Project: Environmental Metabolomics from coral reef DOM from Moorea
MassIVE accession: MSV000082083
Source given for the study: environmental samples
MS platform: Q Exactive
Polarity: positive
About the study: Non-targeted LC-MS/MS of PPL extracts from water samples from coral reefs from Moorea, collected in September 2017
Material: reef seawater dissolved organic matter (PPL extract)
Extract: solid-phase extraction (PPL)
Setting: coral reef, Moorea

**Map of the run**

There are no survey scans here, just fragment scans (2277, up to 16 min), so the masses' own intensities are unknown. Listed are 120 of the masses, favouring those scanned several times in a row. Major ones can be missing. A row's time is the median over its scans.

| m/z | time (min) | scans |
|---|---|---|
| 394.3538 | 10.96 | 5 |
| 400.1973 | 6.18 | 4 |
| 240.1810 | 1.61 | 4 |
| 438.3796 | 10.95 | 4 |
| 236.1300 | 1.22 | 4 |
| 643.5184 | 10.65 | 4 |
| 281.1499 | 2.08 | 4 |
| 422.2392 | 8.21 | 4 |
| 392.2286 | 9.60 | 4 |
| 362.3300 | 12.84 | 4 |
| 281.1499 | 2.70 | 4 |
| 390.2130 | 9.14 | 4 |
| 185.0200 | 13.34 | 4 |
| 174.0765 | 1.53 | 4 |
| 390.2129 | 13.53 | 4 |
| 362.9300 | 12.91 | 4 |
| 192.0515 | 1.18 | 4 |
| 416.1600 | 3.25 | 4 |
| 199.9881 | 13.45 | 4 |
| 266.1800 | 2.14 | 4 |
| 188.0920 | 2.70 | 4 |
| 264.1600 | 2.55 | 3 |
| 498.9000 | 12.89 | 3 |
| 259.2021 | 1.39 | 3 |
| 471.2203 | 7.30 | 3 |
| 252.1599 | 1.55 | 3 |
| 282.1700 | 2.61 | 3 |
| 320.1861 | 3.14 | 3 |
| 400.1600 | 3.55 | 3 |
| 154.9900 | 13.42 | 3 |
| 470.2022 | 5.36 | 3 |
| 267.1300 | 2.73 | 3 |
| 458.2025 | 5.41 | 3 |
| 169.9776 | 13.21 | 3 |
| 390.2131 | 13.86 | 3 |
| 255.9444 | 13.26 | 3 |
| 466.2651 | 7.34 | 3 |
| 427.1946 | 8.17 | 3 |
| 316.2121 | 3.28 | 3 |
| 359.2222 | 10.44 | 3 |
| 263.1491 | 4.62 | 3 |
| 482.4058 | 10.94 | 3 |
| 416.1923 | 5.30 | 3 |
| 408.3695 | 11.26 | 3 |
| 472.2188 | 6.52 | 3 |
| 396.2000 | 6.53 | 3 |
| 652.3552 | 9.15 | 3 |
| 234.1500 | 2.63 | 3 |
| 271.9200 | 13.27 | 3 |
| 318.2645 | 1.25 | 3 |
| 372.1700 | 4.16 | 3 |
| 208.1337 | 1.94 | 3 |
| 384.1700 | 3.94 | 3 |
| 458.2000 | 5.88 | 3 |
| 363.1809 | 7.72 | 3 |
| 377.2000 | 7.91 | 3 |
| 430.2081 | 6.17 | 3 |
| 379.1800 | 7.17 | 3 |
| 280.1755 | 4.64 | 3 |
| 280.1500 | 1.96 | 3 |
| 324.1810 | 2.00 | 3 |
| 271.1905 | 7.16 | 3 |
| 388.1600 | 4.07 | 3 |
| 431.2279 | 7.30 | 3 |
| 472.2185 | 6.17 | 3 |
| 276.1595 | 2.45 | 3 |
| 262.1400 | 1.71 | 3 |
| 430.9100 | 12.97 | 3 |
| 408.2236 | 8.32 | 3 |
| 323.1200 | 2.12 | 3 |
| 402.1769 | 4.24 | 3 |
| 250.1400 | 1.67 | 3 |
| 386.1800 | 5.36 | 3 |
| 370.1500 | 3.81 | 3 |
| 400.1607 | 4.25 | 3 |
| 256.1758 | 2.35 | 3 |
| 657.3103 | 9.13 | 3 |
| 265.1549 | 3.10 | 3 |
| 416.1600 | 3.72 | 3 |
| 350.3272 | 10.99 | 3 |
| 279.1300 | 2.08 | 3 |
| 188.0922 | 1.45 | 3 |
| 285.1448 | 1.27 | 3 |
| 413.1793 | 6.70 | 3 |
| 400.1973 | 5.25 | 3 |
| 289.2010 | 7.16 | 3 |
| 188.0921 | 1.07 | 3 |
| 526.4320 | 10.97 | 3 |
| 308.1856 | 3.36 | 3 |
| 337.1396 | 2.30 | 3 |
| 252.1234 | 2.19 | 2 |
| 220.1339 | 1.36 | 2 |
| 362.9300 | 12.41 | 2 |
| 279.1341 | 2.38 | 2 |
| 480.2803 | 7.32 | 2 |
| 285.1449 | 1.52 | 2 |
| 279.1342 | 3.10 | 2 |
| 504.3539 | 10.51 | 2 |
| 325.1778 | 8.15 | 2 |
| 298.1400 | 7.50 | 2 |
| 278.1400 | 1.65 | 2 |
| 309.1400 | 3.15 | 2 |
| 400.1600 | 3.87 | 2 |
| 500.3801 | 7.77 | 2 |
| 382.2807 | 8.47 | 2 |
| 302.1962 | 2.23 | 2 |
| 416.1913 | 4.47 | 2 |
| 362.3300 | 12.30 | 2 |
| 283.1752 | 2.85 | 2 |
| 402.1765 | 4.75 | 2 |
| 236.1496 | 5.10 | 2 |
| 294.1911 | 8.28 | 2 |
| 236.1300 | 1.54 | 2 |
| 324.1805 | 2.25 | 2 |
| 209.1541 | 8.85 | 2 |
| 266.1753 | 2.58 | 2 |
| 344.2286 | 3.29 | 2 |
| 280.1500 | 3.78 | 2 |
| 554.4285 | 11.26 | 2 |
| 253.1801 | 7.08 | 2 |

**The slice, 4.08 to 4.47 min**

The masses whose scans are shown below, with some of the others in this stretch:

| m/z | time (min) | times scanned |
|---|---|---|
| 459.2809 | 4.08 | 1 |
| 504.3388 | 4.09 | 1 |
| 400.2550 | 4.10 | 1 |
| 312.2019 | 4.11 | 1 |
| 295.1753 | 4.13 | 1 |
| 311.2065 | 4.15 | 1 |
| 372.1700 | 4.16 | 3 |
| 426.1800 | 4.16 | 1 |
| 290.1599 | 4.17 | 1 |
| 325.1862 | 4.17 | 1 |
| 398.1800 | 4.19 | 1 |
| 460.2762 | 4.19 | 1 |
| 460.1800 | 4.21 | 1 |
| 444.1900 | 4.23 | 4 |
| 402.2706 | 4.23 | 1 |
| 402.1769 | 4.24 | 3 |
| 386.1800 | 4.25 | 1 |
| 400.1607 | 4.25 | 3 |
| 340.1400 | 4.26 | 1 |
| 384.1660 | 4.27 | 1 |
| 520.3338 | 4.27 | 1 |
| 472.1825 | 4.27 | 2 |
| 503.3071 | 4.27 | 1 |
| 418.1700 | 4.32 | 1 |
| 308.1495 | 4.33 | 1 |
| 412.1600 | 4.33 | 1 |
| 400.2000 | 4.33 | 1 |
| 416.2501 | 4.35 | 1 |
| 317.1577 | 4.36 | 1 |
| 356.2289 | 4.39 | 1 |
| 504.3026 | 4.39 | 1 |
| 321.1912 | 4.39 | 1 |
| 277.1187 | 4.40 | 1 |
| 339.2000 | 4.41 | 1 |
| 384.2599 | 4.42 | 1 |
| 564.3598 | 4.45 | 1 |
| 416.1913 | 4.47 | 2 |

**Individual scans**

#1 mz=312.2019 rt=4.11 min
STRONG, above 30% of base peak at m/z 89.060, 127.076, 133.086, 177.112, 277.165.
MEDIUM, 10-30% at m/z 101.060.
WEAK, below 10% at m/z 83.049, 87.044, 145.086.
Fragment formulas: 277.165 C13H25O6+, 89.060 C4H9O2+. C13H30NO7+; most likely C13H26O7 as [M+NH4]+. No structure assigned.

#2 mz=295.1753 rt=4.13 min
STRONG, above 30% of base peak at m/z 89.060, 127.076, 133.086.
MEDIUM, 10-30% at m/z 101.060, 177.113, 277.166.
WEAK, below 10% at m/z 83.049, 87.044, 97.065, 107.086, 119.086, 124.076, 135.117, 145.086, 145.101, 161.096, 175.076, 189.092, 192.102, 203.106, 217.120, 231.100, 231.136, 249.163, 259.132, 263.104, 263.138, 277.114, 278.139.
Elutes with scan 1, and together they fit one molecule, C13H26O7, as [M+NH4]+ there and [M+H]+ here. So this ion is probably C13H27O7+.

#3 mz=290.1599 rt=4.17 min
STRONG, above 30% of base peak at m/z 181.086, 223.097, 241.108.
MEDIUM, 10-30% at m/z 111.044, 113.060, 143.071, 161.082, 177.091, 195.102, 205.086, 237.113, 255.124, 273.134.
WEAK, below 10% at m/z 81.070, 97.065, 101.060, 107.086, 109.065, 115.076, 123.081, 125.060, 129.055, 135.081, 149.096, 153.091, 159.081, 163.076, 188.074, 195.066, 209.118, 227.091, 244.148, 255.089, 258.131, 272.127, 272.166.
Assigned product ions: 241.108 C12H17O5+, 181.086 C10H13O3+. Composition C13H24NO6+; not identified further.

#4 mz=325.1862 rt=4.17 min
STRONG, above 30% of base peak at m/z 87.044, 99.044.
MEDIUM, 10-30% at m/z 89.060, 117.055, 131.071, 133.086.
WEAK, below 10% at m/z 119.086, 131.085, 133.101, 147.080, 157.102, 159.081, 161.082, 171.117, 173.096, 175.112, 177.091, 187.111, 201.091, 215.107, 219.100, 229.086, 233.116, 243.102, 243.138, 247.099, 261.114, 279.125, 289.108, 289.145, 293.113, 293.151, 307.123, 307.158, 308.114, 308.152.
Assigned ions: 99.044 C5H7O2+, 89.060 C4H9O2+, 87.044 C4H7O2+. C14H29O8+; most likely C14H28O8 as [M+H]+. No structure assigned.
Candidates for C14H28O8 [M+H]+, with the chance of each:
- 14% COC(=O)CCOCCOCCOCCOCCOCCO
- 86% none of these

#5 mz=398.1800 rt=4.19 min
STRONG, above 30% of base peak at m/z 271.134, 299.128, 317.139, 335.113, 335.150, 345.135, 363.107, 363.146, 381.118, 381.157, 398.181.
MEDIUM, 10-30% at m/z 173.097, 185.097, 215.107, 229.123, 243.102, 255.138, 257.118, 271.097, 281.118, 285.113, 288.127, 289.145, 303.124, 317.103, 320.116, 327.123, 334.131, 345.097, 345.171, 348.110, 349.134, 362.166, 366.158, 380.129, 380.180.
Assigned product ions: 363.146 C19H23O7+, 345.135 C19H21O6+, 335.150 C18H23O6+, 317.139 C18H21O5+, 299.128 C18H19O4+, 271.134 C17H19O3+. C19H28NO8+; most likely C19H24O8 as [M+NH4]+. No structure assigned.

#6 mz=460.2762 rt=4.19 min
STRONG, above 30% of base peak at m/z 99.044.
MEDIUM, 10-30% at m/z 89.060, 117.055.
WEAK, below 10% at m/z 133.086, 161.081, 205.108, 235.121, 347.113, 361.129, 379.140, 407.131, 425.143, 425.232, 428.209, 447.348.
Fragment formulas: 117.055 C5H9O3+, 99.044 C5H7O2+. C19H42NO11+; most likely C19H38O11 as [M+NH4]+. No structure assigned.
Candidates for C19H38O11 [M+NH4]+, with the chance of each:
- 10% O=C(O)CCOCCOCCOCCOCCOCCOCCOCCOCCO
- 90% none of these

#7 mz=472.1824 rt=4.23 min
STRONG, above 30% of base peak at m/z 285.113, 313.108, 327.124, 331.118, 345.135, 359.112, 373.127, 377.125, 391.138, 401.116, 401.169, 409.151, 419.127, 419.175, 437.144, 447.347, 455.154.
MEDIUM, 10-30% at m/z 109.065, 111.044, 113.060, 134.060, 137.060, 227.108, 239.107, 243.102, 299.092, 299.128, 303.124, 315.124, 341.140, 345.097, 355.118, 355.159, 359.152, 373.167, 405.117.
Assigned product ions: 437.144 C21H25O10+, 391.138 C20H23O8+. Composition C21H30NO11+; not identified further.

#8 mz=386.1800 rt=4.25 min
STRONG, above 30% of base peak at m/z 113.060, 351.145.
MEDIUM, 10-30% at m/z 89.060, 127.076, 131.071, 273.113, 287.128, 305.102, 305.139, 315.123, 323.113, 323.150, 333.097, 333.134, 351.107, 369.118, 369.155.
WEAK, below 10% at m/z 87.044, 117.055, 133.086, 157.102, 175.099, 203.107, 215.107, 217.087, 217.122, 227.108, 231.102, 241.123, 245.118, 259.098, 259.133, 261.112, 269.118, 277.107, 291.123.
Assigned ions: 351.145 C18H23O7+, 333.134 C18H21O6+, 113.060 C6H9O2+. C18H28NO8+; most likely C18H24O8 as [M+NH4]+. No structure assigned.

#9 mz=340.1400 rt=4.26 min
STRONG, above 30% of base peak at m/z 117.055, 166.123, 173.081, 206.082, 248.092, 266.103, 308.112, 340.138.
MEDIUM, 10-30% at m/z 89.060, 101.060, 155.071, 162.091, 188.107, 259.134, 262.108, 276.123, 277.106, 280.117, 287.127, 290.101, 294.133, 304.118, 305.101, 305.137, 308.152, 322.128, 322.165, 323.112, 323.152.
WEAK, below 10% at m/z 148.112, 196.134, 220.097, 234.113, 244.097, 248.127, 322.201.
Assigned ions: 266.103 C13H16NO5+, 166.123 C10H16NO+. C16H22NO7+; most likely C16H21NO7 as [M+H]+. No structure assigned.

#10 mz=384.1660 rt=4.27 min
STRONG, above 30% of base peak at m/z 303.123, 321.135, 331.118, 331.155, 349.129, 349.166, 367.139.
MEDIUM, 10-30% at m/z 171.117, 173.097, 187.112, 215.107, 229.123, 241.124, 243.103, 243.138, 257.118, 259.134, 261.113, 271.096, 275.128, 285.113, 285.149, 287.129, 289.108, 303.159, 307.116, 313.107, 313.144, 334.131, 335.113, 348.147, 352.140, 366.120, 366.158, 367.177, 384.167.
Assigned product ions: 367.139 C18H23O8+, 349.129 C18H21O7+. Composition C18H26NO8+; not identified further.

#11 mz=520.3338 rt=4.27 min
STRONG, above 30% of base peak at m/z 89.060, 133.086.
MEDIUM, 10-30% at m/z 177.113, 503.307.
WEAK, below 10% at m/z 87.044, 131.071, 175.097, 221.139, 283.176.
Fragment formulas: 177.113 C8H17O4+, 133.086 C6H13O3+, 89.060 C4H9O2+. [M+NH4]+ of undecaethylene glycol (C22H46O12); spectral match. C(COCCOCCOCCOCCOCCOCCOCCOCCO)OCCOCCO

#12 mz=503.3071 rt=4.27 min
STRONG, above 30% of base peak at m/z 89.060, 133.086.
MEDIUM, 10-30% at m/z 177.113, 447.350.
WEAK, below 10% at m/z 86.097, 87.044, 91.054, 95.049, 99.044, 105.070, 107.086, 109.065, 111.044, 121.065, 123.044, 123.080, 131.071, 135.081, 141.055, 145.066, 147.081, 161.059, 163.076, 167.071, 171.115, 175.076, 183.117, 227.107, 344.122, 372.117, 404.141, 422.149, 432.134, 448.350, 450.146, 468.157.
Appears at about the same time as scan 11, and together they fit one molecule, C22H46O12, as [M+NH4]+ there and [M+H]+ here. [M+H]+ of C22H46O12, probably undecaethylene glycol, OCCOCCOCCOCCOCCOCCOCCOCCOCCOCCOCCO. This scan alone may not settle the call.
Candidates for C22H46O12 [M+H]+, with the chance of each:
- 70% undecaethylene glycol, OCCOCCOCCOCCOCCOCCOCCOCCOCCOCCOCCO
- 30% none of these

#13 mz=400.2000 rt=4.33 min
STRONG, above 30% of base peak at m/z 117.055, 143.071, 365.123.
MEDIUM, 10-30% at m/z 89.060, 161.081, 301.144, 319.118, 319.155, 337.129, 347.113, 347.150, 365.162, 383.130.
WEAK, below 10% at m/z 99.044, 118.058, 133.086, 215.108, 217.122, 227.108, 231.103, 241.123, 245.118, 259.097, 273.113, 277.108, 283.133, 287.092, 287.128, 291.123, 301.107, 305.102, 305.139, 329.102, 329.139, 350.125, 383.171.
Mass differences fit H2O + NH3 to 365.162. By mass alone: 161.081 C7H13O4+, 143.071 C7H11O3+, 133.086 C6H13O3+, 117.055 C5H9O3+, 89.060 C4H9O2+. Formula: undetermined. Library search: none.

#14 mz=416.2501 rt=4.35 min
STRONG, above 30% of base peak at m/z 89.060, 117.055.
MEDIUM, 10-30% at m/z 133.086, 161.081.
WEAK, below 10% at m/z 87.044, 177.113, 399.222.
[M+NH4]+ of C17H34O10; a weak lead is COC(=O)COCCOCCOCCOCCOCCOCCOCCO or something close to it.
Candidates for C17H34O10 [M+NH4]+, with the chance of each:
- 38% COC(=O)COCCOCCOCCOCCOCCOCCOCCO
- 62% none of these

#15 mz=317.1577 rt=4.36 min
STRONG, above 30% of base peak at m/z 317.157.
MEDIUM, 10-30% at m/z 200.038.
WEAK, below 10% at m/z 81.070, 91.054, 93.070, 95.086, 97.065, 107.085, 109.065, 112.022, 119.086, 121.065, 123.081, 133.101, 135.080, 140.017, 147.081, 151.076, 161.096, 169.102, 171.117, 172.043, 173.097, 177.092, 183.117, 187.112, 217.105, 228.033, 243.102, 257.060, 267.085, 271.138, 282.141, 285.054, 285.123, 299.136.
Tentative composition C13H26NaO7+. This ion alone may not settle the call.

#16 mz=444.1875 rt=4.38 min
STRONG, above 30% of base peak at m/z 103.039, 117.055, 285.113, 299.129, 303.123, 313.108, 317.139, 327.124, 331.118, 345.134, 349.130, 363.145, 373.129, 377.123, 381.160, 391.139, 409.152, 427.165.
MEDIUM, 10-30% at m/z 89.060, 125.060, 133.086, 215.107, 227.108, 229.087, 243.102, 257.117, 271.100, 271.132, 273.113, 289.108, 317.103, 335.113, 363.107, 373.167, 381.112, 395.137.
Assigned product ions: 391.139 C20H23O8+, 363.145 C19H23O7+, 345.134 C19H21O6+, 117.055 C5H9O3+. C20H30NO10+; most likely C20H26O10 as [M+NH4]+. No structure assigned.

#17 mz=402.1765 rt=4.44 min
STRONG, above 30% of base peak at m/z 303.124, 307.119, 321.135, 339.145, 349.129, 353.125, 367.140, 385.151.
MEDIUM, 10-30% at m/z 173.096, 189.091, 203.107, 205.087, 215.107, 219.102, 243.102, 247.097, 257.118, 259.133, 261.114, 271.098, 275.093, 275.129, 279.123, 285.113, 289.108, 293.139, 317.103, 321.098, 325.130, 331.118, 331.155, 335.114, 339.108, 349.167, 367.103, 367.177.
Assigned product ions: 367.140 C18H23O8+, 349.129 C18H21O7+, 321.135 C17H21O6+, 303.124 C17H19O5+. C18H28NO9+; most likely C18H24O9 as [M+NH4]+. No structure assigned.

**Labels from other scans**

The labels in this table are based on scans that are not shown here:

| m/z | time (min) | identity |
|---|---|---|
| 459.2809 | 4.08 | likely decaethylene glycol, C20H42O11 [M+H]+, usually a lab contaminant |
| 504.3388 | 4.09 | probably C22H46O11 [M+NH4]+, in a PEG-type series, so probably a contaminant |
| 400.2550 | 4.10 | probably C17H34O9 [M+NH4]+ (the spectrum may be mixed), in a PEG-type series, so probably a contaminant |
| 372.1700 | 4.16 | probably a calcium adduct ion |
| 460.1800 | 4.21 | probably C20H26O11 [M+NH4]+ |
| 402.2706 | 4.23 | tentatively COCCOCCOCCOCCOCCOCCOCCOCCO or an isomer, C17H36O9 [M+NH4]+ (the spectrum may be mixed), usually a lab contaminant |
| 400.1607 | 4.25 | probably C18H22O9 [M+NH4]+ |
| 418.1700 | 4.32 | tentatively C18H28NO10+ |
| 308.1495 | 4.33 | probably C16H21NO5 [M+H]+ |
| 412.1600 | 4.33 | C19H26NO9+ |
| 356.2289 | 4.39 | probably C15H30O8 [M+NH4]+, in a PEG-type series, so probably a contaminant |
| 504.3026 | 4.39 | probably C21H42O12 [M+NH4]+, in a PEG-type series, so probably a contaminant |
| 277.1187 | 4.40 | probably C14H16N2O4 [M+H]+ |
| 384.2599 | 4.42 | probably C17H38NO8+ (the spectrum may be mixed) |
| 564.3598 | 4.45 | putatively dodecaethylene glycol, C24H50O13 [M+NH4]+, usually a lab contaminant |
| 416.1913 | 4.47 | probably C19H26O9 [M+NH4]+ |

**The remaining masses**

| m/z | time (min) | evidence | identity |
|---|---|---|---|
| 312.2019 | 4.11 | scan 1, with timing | probably [M+NH4]+ of the molecule that gives 295.1753 (C13H26O7) |
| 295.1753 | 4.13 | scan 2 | probably C13H26O7 [M+H]+ |
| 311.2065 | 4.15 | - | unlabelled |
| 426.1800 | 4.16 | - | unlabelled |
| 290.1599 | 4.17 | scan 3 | C13H24NO6+ |
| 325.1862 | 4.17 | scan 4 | probably C14H28O8 [M+H]+ |
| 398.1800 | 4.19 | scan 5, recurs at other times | probably C19H24O8 [M+NH4]+ (perhaps background, or a peak's tail) |
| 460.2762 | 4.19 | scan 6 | probably C19H38O11 [M+NH4]+, in a PEG-type series, so probably a contaminant |
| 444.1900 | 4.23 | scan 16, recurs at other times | probably C20H26O10 [M+NH4]+ (perhaps background, or a peak's tail) |
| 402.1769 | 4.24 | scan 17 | probably C18H24O9 [M+NH4]+ |
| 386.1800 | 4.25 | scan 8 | probably C18H24O8 [M+NH4]+ |
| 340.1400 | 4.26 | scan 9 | probably C16H21NO7 [M+H]+ |
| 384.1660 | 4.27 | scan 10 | C18H26NO8+ |
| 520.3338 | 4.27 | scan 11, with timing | probably [M+NH4]+ of the molecule that gives 503.3071 (likely undecaethylene glycol), usually a lab contaminant |
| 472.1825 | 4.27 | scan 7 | C21H30NO11+ |
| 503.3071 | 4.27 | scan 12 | likely undecaethylene glycol, C22H46O12 [M+H]+, usually a lab contaminant |
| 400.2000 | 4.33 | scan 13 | unlabelled |
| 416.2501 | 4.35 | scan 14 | tentatively COC(=O)COCCOCCOCCOCCOCCOCCOCCO or an isomer, C17H34O10 [M+NH4]+, usually a lab contaminant |
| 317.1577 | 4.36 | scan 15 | tentatively C13H26NaO7+ |
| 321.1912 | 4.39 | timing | probably [M+H-H2O]+ of the molecule that gives 356.2289 (C15H30O8), in a PEG-type series, so probably a contaminant |
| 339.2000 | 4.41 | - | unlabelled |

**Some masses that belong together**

- At 4.13 min, 2 masses probably come from one molecule, C13H26O7: 295.1753 [M+H]+ and 312.2019 [M+NH4]+.
- At 4.27 min, 2 masses probably come from one molecule, likely undecaethylene glycol (C22H46O12), usually a lab contaminant: 503.3071 [M+H]+ and 520.3338 [M+NH4]+.
- At 4.39 min, 2 masses probably come from one molecule, C15H30O8, in a PEG-type series, so probably a contaminant: 356.2289 [M+NH4]+ and 321.1912 [M+H-H2O]+.